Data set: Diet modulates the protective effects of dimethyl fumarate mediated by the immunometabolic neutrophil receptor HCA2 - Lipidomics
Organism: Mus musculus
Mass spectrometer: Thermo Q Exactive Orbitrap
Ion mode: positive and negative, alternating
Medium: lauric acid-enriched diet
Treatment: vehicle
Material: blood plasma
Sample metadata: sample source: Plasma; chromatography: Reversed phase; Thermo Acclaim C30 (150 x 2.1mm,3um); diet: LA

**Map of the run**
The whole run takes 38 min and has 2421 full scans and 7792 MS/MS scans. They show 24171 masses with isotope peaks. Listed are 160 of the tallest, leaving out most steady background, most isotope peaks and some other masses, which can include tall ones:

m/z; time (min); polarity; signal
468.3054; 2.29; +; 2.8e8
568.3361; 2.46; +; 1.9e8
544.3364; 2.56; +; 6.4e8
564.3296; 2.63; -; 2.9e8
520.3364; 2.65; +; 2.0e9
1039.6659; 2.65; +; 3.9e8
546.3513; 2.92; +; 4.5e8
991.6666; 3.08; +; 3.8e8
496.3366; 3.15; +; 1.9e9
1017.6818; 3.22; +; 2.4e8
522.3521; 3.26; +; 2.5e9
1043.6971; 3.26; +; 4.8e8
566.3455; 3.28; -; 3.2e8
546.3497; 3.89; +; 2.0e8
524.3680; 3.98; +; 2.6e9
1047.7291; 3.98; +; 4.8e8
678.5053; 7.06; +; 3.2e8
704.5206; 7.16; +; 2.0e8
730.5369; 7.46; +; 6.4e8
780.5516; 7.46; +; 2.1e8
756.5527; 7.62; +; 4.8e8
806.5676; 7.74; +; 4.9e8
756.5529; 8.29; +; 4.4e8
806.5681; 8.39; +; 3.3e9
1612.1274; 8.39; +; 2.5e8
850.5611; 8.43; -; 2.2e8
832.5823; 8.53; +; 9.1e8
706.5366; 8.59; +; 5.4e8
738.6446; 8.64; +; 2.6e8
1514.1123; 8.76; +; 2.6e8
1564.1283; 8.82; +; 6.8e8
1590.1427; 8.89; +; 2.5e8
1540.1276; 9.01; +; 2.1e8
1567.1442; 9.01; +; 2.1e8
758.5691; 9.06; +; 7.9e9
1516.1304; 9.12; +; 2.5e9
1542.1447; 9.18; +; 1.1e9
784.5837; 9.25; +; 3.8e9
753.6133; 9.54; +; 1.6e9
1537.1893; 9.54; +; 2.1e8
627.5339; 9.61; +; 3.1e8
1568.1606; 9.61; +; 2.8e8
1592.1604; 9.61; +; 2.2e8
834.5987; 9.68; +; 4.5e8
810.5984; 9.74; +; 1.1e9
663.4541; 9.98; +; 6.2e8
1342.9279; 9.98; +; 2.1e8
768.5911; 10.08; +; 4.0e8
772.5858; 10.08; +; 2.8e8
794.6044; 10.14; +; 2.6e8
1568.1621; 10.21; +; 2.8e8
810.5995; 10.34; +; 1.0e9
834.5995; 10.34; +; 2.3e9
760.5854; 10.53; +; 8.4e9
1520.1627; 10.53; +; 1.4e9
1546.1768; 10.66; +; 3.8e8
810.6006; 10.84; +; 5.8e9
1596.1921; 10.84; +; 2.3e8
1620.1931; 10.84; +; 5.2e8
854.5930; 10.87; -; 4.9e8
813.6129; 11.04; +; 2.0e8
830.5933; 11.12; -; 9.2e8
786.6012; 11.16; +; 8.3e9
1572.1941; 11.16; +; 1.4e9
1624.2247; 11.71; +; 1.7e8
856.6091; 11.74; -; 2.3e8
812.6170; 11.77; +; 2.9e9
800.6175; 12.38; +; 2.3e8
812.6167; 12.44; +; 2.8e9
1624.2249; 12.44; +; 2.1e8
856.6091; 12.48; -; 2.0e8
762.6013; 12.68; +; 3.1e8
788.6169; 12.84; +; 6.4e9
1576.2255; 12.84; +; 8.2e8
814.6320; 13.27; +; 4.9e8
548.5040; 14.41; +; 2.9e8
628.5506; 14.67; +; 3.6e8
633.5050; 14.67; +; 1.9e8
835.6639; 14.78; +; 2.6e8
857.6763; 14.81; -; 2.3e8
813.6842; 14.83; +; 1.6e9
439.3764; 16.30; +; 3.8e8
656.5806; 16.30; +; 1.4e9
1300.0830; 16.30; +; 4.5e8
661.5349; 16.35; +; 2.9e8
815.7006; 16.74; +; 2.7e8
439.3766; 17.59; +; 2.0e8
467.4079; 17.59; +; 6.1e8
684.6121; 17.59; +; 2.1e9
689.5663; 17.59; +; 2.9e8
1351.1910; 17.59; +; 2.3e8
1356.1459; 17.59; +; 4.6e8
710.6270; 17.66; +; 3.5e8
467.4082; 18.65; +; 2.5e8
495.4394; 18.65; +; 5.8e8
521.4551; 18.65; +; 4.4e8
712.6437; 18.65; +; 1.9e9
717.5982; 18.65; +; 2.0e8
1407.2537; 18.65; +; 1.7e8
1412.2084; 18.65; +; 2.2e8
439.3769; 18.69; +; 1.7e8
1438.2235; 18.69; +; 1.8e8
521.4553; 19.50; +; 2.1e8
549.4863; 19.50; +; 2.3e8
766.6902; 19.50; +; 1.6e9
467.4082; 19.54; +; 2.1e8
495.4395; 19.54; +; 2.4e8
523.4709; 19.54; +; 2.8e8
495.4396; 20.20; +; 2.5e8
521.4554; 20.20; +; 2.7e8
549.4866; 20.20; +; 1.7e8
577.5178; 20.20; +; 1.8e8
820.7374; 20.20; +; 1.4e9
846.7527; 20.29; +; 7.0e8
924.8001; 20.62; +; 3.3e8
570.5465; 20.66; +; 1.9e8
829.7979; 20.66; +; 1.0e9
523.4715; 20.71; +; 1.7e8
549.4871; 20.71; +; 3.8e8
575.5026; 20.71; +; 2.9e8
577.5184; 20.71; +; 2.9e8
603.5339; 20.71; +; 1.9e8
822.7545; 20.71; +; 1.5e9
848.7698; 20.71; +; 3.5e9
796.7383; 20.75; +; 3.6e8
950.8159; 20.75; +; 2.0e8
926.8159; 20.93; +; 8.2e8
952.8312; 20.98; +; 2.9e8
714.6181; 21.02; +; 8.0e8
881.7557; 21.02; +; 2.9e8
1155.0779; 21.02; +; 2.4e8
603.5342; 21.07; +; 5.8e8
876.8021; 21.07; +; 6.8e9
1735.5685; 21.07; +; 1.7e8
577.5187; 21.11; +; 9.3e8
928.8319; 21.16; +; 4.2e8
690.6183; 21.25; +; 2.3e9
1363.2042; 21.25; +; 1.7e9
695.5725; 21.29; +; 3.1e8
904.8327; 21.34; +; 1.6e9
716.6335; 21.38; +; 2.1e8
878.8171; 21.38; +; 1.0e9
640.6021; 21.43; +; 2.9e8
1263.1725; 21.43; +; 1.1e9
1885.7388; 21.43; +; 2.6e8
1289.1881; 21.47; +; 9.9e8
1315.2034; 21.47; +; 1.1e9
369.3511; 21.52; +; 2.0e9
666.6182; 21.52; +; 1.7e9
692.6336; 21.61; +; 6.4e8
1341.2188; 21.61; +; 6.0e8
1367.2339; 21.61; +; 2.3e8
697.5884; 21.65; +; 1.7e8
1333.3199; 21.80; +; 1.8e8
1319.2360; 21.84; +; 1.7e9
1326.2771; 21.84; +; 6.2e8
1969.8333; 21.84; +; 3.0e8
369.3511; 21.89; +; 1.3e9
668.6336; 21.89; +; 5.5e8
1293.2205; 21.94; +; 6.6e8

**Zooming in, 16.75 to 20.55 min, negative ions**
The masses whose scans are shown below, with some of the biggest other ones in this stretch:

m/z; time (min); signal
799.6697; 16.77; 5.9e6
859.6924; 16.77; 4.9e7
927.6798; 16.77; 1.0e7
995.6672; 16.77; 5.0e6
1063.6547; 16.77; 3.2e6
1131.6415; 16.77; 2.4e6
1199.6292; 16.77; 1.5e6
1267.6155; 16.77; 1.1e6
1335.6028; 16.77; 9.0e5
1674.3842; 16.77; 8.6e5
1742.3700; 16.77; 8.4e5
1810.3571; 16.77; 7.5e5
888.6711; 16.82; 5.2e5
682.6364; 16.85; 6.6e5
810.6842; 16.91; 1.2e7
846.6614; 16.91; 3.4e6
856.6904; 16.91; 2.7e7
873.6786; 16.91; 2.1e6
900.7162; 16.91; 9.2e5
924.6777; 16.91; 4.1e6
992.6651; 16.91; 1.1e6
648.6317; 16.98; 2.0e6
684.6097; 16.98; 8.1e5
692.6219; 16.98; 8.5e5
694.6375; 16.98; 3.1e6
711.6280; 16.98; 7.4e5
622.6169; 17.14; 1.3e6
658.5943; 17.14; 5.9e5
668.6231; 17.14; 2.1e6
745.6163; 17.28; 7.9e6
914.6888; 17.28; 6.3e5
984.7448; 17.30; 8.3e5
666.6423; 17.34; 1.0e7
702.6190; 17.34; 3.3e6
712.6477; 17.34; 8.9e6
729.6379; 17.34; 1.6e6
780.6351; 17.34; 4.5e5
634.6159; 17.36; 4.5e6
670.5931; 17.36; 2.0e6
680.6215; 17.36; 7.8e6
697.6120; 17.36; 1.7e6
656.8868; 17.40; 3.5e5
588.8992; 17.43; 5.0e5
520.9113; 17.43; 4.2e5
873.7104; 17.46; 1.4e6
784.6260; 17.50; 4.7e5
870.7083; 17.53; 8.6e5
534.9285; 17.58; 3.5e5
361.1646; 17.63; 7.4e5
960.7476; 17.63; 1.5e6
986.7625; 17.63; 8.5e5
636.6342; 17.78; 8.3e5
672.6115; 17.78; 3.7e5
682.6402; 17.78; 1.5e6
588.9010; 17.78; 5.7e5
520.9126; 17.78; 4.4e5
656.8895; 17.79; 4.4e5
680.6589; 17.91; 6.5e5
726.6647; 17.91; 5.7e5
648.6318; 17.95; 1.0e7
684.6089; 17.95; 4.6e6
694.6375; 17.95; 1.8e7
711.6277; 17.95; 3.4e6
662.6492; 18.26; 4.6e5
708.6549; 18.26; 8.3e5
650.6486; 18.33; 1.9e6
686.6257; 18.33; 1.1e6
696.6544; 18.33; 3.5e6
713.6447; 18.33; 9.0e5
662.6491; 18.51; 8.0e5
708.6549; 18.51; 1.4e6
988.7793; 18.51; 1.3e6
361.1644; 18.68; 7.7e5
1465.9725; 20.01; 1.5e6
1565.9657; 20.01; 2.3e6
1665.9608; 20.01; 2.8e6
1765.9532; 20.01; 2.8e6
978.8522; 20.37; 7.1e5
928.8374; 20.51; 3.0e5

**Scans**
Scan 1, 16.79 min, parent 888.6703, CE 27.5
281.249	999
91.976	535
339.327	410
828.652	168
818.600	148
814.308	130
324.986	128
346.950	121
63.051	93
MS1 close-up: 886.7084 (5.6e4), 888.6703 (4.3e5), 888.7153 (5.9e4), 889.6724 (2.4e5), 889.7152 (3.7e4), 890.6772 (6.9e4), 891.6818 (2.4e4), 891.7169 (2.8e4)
phosphatidylcholine; PC 18:1_22:0; C48H94NO8P; [M+HCOO]-.
Peak assignments: 281.249 C18H33O2-; 339.327 C22H43O2-; 818.600 C44H85NO10P- (loss of C5H10); 828.652 C47H91NO8P- (loss of C2H4O2)

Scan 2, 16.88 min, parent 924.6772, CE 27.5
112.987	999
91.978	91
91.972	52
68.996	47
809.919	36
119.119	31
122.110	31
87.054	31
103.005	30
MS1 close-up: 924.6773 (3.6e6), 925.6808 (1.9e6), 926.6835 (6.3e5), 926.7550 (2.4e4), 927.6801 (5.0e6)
Ion formula C50H95NNaO12-; adduct and structure open. This ion alone may not settle the call. Confidence 0.93.
Peak assignments: 68.996 CH2NaO2-

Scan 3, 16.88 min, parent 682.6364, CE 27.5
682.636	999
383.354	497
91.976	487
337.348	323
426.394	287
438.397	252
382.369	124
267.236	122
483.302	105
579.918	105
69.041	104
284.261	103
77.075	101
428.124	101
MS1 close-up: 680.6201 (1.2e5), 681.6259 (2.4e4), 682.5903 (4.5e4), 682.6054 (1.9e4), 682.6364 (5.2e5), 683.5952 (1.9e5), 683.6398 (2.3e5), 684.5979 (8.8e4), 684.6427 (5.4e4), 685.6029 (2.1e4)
Ion formula C42H84NO5-; adduct and structure open. Confidence 0.97. Class: Sphingolipids.
Peak assignments: 267.236 C17H31O2-; 284.261 C17H34NO2-; 337.348 C23H45O-; 382.369 C24H48NO2-; 383.354 C24H47O3-; 426.394 C26H52NO3-; 438.397 C27H52NO3-; 682.636 C42H84NO5- precursor

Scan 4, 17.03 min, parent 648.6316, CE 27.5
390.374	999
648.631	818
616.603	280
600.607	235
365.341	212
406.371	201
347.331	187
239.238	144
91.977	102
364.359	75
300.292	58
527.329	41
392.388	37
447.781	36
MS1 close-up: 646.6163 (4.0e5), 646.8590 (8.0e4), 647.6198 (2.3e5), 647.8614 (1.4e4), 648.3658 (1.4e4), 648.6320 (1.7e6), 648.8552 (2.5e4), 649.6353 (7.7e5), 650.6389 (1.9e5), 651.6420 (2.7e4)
Ion formula C42H82NO3-; adduct and structure open. Confidence 1.00.
Peak assignments: 239.238 C16H31O-; 300.292 C18H38NO2-; 347.331 C24H43O-; 364.359 C24H46NO-; 365.341 C24H45O2-; 390.374 C26H48NO-; 406.371 C26H48NO2-; 600.607 C41H78NO- (loss of CH4O2); 616.603 C41H78NO2- (loss of CH4O); 648.631 C42H82NO3- precursor

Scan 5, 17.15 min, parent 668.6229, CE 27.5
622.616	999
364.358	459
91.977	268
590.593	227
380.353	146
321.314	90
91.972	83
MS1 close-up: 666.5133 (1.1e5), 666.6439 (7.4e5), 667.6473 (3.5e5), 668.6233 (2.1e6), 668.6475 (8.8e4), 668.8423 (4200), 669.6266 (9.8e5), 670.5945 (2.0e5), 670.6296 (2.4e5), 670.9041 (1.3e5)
Ion formula C41H82NO5-; adduct and structure open. This ion alone may not settle the call. Confidence 0.92.
Peak assignments: 364.358 C24H46NO-; 380.353 C24H46NO2-; 590.593 C39H76NO2- (loss of C2H6O3); 622.616 C40H80NO3- (loss of CH2O2)

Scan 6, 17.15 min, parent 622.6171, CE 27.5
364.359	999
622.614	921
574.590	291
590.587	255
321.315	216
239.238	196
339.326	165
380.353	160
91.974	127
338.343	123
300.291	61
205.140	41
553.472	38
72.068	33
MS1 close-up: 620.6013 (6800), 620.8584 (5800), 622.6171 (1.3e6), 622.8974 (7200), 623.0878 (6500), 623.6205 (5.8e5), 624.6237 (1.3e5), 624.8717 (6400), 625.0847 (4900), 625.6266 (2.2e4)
Comes out with scan 5, and the two masses fit one molecule, C40H81NO3, as [M+HCOO]- there and [M-H]- here. A weak lead: Cer 40:0;O2, C40H81NO3, [M-H]-. Confidence 0.52.
Peak assignments: 239.238 C16H31O-; 300.291 C18H38NO2-; 321.315 C22H41O-; 338.343 C22H44NO-; 339.326 C22H43O2-; 364.359 C24H46NO-; 380.353 C24H46NO2-; 574.590 C39H76NO- (loss of CH4O2); 590.587 C39H76NO2- (loss of CH4O); 622.614 C40H80NO3- precursor

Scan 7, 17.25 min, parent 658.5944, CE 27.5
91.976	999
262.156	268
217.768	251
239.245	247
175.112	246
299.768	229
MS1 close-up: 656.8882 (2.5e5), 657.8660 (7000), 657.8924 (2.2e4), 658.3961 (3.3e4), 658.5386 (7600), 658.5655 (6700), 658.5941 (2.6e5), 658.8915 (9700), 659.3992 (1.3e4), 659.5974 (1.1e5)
Comes out with scan 6, and the two masses fit one molecule, C40H81NO3, as [M-H]- there and [M+Cl]- here. Without that clue: Formula candidates: C39H80NO6- 0.26.

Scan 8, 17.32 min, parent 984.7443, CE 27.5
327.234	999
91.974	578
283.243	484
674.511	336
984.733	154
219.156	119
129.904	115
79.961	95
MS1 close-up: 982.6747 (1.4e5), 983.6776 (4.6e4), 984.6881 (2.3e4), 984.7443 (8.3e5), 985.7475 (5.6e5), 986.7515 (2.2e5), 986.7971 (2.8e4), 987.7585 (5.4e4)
Likely formula C59H104NO8P ([M-H]-, ion C59H103NO8P-). Confidence 0.80.
Peak assignments: 283.243 C21H31-; 674.511 C37H73NO7P-

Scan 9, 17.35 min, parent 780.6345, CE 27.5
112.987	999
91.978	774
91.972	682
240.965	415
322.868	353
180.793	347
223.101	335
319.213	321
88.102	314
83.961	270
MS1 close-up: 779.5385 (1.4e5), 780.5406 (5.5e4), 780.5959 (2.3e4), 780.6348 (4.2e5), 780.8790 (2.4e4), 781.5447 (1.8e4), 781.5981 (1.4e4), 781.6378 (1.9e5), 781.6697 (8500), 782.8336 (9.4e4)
Best ion formula, uncertain: C44H87NNaO8-. This ion alone may not settle the call. Much of the strong signal is not assigned to this ion.

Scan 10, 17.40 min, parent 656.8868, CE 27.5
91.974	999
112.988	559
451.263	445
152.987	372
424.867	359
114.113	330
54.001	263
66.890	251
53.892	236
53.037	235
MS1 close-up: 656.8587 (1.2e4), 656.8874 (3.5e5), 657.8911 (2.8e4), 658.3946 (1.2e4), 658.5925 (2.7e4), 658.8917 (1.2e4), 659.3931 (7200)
Likely inorganic or metal-containing ion. Confidence 0.65.

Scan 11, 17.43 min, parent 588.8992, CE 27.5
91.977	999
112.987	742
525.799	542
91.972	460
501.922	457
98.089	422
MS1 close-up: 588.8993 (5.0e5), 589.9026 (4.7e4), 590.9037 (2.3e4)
Likely inorganic or metal-containing ion. Confidence 0.80.

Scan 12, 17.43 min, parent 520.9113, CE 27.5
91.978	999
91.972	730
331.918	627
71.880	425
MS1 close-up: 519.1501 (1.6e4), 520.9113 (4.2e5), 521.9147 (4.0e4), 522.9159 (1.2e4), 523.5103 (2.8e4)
Likely inorganic or metal-containing ion. Confidence 0.65.

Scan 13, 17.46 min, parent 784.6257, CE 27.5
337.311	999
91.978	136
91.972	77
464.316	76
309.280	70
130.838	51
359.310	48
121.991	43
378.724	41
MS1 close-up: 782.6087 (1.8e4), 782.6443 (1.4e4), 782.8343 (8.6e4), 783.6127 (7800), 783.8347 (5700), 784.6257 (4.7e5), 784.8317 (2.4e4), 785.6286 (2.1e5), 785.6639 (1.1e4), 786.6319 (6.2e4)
A weak lead: PE O-40:2, C45H88NO7P, [M-H]-. Confidence 0.51.
Peak assignments: 309.280 C20H37O2-; 337.311 C22H41O2-; 464.316 C23H47NO6P-

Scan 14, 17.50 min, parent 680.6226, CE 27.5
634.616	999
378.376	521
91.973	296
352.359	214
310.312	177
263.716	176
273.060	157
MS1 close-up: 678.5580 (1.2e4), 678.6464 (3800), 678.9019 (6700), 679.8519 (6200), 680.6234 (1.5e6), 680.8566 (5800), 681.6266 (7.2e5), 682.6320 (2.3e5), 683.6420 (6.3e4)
Likely inorganic or metal-containing ion. Confidence 0.80.

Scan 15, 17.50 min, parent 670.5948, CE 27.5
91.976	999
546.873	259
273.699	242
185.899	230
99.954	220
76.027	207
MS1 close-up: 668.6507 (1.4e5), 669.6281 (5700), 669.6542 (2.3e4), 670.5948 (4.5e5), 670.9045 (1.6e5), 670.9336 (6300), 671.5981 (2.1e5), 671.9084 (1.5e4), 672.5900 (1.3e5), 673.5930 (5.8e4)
Likely inorganic or metal-containing ion. Confidence 0.65.

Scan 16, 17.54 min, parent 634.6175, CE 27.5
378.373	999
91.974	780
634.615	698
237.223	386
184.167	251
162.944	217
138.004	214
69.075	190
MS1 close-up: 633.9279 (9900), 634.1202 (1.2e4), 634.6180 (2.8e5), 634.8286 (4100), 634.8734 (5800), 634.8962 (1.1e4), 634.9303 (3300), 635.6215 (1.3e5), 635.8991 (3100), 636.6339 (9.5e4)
Ion formula C41H80NO3-; adduct and structure open. This scan alone may not settle the call.

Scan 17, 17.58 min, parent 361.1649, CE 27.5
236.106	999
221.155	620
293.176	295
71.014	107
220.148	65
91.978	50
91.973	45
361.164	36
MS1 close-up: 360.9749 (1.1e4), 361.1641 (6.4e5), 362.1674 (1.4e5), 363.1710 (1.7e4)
Formula candidates: C20H25O6- 0.89. The first would be C20H26O6 as [M-H]-. Under C20H25O6-: fragments: 221.155 C14H21O2-, 71.014 C3H3O2-.

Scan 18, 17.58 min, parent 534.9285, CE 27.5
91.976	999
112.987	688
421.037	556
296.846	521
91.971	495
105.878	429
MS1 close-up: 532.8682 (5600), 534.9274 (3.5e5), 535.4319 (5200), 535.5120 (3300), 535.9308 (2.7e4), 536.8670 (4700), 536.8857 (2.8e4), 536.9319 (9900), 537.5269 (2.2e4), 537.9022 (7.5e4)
Likely inorganic or metal-containing ion. Confidence 0.65.

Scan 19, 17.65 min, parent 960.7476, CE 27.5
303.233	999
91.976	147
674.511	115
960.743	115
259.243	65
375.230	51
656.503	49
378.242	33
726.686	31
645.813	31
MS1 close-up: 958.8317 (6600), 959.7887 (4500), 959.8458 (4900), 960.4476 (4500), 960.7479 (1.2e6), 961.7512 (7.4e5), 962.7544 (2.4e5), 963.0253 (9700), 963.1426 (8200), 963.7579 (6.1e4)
Tentatively CCCCCC=CCC=CCC=CCC=CCCCC(=O)OC(COC=CCCCCCCCCCCCCCCCCCC)COP(=O)(O)OCCNC(=O)CCCCCCCCCCC or a related isomer (C57H104NO8P, [M-H]-). Confidence 0.53.
Peak assignments: 259.243 C19H31-; 303.233 C20H31O2-; 375.230 C19H36O5P-; 656.503 C37H71NO6P-; 674.511 C37H73NO7P-; 960.743 C57H103NO8P- precursor

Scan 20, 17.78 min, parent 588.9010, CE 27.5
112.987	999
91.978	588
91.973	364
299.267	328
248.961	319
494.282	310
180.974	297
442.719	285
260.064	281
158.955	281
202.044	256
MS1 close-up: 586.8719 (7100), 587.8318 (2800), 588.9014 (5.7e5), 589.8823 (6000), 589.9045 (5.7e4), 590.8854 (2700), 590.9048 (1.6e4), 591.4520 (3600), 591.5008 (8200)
Likely inorganic or metal-containing ion. This scan alone may not settle the call. Confidence 0.78.

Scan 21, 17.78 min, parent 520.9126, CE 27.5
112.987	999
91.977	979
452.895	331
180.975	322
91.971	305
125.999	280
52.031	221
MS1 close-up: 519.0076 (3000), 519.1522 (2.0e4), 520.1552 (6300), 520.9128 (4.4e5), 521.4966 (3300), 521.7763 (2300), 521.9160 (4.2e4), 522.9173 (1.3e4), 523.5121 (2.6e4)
Likely inorganic or metal-containing ion. Confidence 0.80.

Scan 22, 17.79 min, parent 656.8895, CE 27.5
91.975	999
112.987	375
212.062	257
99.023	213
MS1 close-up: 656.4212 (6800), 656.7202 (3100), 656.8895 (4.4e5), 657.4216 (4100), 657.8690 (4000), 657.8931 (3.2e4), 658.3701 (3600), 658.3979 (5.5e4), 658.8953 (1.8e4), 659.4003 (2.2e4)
Likely inorganic or metal-containing ion. Confidence 0.65.

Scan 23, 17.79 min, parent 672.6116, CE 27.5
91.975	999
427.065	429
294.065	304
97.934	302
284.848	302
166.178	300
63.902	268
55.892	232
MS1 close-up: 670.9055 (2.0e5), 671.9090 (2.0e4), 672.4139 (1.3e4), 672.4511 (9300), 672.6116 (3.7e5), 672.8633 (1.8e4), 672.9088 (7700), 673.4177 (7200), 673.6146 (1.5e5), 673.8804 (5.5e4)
Likely inorganic or metal-containing ion. Confidence 0.65.

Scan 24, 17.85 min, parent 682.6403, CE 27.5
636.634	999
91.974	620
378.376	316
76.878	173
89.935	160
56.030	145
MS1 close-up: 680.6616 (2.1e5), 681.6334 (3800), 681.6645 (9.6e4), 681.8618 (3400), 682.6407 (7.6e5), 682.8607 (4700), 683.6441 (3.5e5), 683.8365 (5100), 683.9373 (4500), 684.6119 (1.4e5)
Likely inorganic or metal-containing ion. This scan alone may not settle the call. Confidence 0.78.

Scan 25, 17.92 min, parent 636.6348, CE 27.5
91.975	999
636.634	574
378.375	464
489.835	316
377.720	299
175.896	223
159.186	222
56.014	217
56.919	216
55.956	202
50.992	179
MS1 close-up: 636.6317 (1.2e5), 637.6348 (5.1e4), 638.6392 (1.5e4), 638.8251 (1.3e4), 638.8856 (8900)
Likely inorganic or metal-containing ion. Confidence 0.65.

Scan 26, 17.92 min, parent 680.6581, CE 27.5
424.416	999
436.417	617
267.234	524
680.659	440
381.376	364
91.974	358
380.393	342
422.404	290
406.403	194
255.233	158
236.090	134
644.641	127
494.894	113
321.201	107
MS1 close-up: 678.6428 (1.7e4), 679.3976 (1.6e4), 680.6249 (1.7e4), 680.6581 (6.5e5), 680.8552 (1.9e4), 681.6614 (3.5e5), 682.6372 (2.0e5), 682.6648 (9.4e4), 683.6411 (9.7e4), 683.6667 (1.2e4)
A weak lead: Cer 43:0;O3, C43H87NO4, [M-H]-. Confidence 0.55.
Peak assignments: 255.233 C16H31O2-; 267.234 C17H31O2-; 380.393 C25H50NO-; 381.376 C25H49O2-; 406.403 C27H52NO-; 422.404 C27H52NO2-; 424.416 C27H54NO2-; 436.417 C28H54NO2-; 644.641 C43H82NO2- (loss of 2 H2O); 680.659 C43H86NO4- precursor

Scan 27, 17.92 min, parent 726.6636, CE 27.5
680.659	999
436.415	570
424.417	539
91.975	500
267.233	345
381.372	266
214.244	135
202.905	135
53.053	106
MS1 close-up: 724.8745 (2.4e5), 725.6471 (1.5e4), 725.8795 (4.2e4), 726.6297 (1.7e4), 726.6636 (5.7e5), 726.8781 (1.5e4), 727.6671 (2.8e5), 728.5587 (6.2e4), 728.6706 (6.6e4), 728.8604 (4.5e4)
Elutes with scan 26, and the two masses fit one molecule, C43H87NO4, as [M-H]- there and [M+HCOO]- here. That would make the ion C44H88NO6-.
Peak assignments: 267.233 C17H31O2-; 381.372 C25H49O2-; 424.417 C27H54NO2-; 436.415 C28H54NO2-; 680.659 C43H86NO4- (loss of CH2O2)

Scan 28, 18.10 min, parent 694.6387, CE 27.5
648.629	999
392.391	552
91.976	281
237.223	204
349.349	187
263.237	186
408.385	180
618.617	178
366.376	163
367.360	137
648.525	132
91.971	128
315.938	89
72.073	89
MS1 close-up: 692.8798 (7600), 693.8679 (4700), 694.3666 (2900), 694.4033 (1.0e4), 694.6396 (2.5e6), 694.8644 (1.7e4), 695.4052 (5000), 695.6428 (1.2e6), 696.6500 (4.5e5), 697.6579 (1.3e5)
Ion formula C43H84NO5-; adduct and structure open. Confidence 1.00. Class: Sphingolipids.
Peak assignments: 237.223 C16H29O-; 263.237 C18H31O-; 349.349 C24H45O-; 366.376 C24H48NO-; 367.360 C24H47O2-; 392.391 C26H50NO-; 408.385 C26H50NO2-; 618.617 C41H80NO2- (loss of C2H4O3); 648.629 C42H82NO3- (loss of CH2O2)

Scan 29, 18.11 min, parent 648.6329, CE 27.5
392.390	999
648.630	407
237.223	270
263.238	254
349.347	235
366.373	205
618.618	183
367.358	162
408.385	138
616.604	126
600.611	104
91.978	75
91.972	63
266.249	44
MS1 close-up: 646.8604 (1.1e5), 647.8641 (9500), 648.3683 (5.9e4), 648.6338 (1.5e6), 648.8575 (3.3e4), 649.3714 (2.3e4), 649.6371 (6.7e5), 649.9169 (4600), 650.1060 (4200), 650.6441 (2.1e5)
Comes out with scan 28, and the two masses fit one molecule, C42H83NO3, as [M+HCOO]- there and [M-H]- here. [M-H]- of C42H83NO3. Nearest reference: Cer 42:1;O2; the fit is partial. Compound class: ceramide.
Peak assignments: 237.223 C16H29O-; 263.238 C18H31O-; 266.249 C17H32NO-; 349.347 C24H45O-; 366.373 C24H48NO-; 367.358 C24H47O2-; 392.390 C26H50NO-; 408.385 C26H50NO2-; 618.618 C41H80NO2- (loss of CH2O); 648.630 C42H82NO3- precursor

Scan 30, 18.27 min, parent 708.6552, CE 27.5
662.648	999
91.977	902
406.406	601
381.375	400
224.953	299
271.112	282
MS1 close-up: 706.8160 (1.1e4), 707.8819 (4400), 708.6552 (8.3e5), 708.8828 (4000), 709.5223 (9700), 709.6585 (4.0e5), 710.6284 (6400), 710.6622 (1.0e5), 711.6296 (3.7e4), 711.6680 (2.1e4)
Best ion formula, uncertain: C44H86NO5-. This ion alone may not settle the call. Confidence 0.69.
Peak assignments: 381.375 C25H49O2-; 406.406 C27H52NO-; 662.648 C43H84NO3- (loss of CH2O2)

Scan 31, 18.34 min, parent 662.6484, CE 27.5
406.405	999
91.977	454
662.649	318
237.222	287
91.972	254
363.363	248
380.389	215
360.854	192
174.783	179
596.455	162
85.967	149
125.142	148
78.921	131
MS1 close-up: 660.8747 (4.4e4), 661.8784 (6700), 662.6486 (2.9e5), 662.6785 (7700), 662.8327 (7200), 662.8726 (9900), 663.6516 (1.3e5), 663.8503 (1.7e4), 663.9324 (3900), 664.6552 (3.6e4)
Elutes with scan 30, which has this ion among its fragments, so it may be a piece broken off in the ion source. From this scan alone: Likely the lipid Cer 43:1;O2 (C43H85NO3, [M-H]-). Confidence 0.71.
Peak assignments: 237.222 C16H29O-; 363.363 C25H47O-; 380.389 C25H50NO-; 406.405 C27H52NO-; 662.649 C43H84NO3- precursor

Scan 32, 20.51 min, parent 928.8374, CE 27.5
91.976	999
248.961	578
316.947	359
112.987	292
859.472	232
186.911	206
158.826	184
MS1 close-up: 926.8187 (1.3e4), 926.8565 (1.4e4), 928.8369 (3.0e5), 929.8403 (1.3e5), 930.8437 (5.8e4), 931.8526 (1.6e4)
Probably not a sample metabolite as such: salt cluster ion, C14H14O28Na13-. Confidence 0.69.

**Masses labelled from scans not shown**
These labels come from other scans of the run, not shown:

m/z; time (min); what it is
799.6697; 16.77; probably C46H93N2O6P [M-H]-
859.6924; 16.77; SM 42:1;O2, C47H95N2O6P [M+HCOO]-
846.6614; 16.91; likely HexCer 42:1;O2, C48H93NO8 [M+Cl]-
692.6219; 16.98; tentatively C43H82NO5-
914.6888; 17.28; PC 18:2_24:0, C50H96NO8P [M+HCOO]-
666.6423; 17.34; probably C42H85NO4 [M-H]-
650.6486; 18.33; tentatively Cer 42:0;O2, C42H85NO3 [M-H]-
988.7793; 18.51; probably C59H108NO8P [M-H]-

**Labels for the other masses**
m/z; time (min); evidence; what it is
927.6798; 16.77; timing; probably [M+HCOO+HCOONa]- of the molecule that gives 859.6924 (SM 42:1;O2)
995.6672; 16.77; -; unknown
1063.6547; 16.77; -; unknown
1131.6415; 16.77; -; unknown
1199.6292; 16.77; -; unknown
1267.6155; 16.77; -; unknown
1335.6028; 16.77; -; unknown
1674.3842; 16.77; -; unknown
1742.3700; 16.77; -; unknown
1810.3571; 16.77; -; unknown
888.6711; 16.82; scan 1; PC 18:1_22:0, C48H94NO8P [M+HCOO]-
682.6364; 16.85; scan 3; C42H84NO5-
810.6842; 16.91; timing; probably [M-H]- of the molecule that gives 846.6614 (likely HexCer 42:1;O2)
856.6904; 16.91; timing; probably [M+HCOO]- of the molecule that gives 846.6614 (likely HexCer 42:1;O2)
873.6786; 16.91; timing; probably [M+NO3]- of the molecule that gives 846.6614 (likely HexCer 42:1;O2)
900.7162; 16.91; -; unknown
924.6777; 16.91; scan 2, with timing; probably C50H95NNaO12-, though it may just be [M+CF3COO]- of the molecule that gives 846.6614 (likely HexCer 42:1;O2)
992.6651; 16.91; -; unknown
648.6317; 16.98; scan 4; C42H82NO3-, which with 694.6375, 684.6097 and 711.6280 fits [M-H]- of C42H83NO3
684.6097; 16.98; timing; probably [M+Cl]- of the molecule that gives 648.6317 (C42H83NO3)
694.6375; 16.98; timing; probably [M+HCOO]- of the molecule that gives 648.6317 (C42H83NO3)
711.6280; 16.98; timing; probably [M+NO3]- of the molecule that gives 648.6317 (C42H83NO3)
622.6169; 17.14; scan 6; tentatively Cer 40:0;O2, C40H81NO3 [M-H]-
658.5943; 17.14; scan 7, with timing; probably [M+Cl]- of the molecule that gives 622.6169 (tentatively Cer 40:0;O2)
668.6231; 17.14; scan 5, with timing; probably [M+HCOO]- of the molecule that gives 622.6169 (tentatively Cer 40:0;O2)
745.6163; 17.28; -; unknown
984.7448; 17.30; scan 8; probably C59H104NO8P [M-H]-
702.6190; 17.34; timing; probably [M+Cl]- of the molecule that gives 666.6423 (C42H85NO4)
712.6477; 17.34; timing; probably [M+HCOO]- of the molecule that gives 666.6423 (C42H85NO4)
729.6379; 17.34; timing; probably [M+NO3]- of the molecule that gives 666.6423 (C42H85NO4)
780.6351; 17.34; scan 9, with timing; tentatively C44H87NNaO8- (the spectrum may be mixed), though it may just be [M+CF3COO]- of the molecule that gives 666.6423 (C42H85NO4)
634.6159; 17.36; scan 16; probably C41H80NO3-, which with 680.6215, 670.5931 and 697.6120 fits [M-H]- of C41H81NO3
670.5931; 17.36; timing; probably [M+Cl]- of the molecule that gives 634.6159 (C41H81NO3)
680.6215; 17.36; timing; probably [M+HCOO]- of the molecule that gives 634.6159 (C41H81NO3)
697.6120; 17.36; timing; probably [M+NO3]- of the molecule that gives 634.6159 (C41H81NO3)
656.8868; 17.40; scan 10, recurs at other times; probably an inorganic or metal-containing ion (perhaps background, or a peak's tail)
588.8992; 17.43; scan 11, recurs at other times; probably an inorganic or metal-containing ion (perhaps background, or a peak's tail)
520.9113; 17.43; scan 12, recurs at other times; probably an inorganic or metal-containing ion (perhaps background, or a peak's tail)
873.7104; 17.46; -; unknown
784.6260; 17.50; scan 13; tentatively PE O-40:2, C45H88NO7P [M-H]-
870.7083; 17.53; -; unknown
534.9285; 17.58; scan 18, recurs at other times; probably an inorganic or metal-containing ion (perhaps background, or a peak's tail)
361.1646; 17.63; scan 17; unknown
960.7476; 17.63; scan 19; tentatively CCCCCC=CCC=CCC=CCC=CCCCC(=O)OC(COC=CCCCCCCCCCCCCCCCCCC)COP(=O)(O)OCCNC(=O)CCCCCCCCCCC or an isomer, C57H104NO8P [M-H]-
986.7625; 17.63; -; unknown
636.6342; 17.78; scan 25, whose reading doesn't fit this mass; unknown
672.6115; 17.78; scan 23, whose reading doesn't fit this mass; unknown
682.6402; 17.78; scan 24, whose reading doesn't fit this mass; unknown
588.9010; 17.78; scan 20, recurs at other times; probably an inorganic or metal-containing ion (perhaps background, or a peak's tail)
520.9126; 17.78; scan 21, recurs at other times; probably an inorganic or metal-containing ion (perhaps background, or a peak's tail)
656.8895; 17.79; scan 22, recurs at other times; probably an inorganic or metal-containing ion (perhaps background, or a peak's tail)
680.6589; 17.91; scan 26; tentatively Cer 43:0;O3, C43H87NO4 [M-H]-
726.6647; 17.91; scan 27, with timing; probably [M+HCOO]- of the molecule that gives 680.6589 (tentatively Cer 43:0;O3)
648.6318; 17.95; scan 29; tentatively Cer 42:1;O2 or an isomer, C42H83NO3 [M-H]-
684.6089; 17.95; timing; probably [M+Cl]- of the molecule that gives 648.6318 (tentatively Cer 42:1;O2 or an isomer)
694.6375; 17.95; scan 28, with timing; probably [M+HCOO]- of the molecule that gives 648.6318 (tentatively Cer 42:1;O2 or an isomer)
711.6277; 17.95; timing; probably [M+NO3]- of the molecule that gives 648.6318 (tentatively Cer 42:1;O2 or an isomer)
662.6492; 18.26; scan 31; likely Cer 43:1;O2, C43H85NO3 [M-H]-
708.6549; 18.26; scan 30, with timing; probably [M+HCOO]- of the molecule that gives 662.6492 (likely Cer 43:1;O2)
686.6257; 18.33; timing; probably [M+Cl]- of the molecule that gives 650.6486 (tentatively Cer 42:0;O2)
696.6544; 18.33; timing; probably [M+HCOO]- of the molecule that gives 650.6486 (tentatively Cer 42:0;O2)
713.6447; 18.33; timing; probably [M+NO3]- of the molecule that gives 650.6486 (tentatively Cer 42:0;O2)
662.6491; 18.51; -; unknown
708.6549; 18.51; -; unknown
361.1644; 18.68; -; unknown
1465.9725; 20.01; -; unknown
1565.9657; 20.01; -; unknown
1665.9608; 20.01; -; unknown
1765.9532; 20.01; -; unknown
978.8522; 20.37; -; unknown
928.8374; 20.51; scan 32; probably a salt cluster ion

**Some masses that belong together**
- At 16.77 min, 2 masses probably come from one molecule, SM 42:1;O2 (C47H95N2O6P): 859.6924 [M+HCOO]- and 927.6798 [M+HCOO+HCOONa]-.
- At 16.91 min, 4 masses probably come from one molecule, likely HexCer 42:1;O2 (C48H93NO8): 846.6614 [M+Cl]-, 810.6842 [M-H]-, 856.6904 [M+HCOO]- and 873.6786 [M+NO3]-.
- At 16.98 min, 4 masses probably come from one molecule, C42H83NO3: 648.6317 [M-H]-, 694.6375 [M+HCOO]-, 684.6097 [M+Cl]- and 711.6280 [M+NO3]-.
- At 17.14 min, 3 masses probably come from one molecule, tentatively Cer 40:0;O2 (C40H81NO3): 622.6169 [M-H]-, 668.6231 [M+HCOO]- and 658.5943 [M+Cl]-.
- At 17.34 min, 4 masses probably come from one molecule, C42H85NO4: 666.6423 [M-H]-, 712.6477 [M+HCOO]-, 702.6190 [M+Cl]- and 729.6379 [M+NO3]-.
- At 17.36 min, 4 masses probably come from one molecule, C41H81NO3: 634.6159 [M-H]-, 680.6215 [M+HCOO]-, 670.5931 [M+Cl]- and 697.6120 [M+NO3]-.
- At 17.91 min, 2 masses probably come from one molecule, tentatively Cer 43:0;O3 (C43H87NO4): 680.6589 [M-H]- and 726.6647 [M+HCOO]-.
- At 17.95 min, 4 masses probably come from one molecule, tentatively Cer 42:1;O2 or an isomer (C42H83NO3): 648.6318 [M-H]-, 694.6375 [M+HCOO]-, 684.6089 [M+Cl]- and 711.6277 [M+NO3]-.
- At 18.26 min, 2 masses probably come from one molecule, likely Cer 43:1;O2 (C43H85NO3): 662.6492 [M-H]- and 708.6549 [M+HCOO]-.
- At 18.33 min, 4 masses probably come from one molecule, tentatively Cer 42:0;O2 (C42H85NO3): 650.6486 [M-H]-, 696.6544 [M+HCOO]-, 686.6257 [M+Cl]- and 713.6447 [M+NO3]-.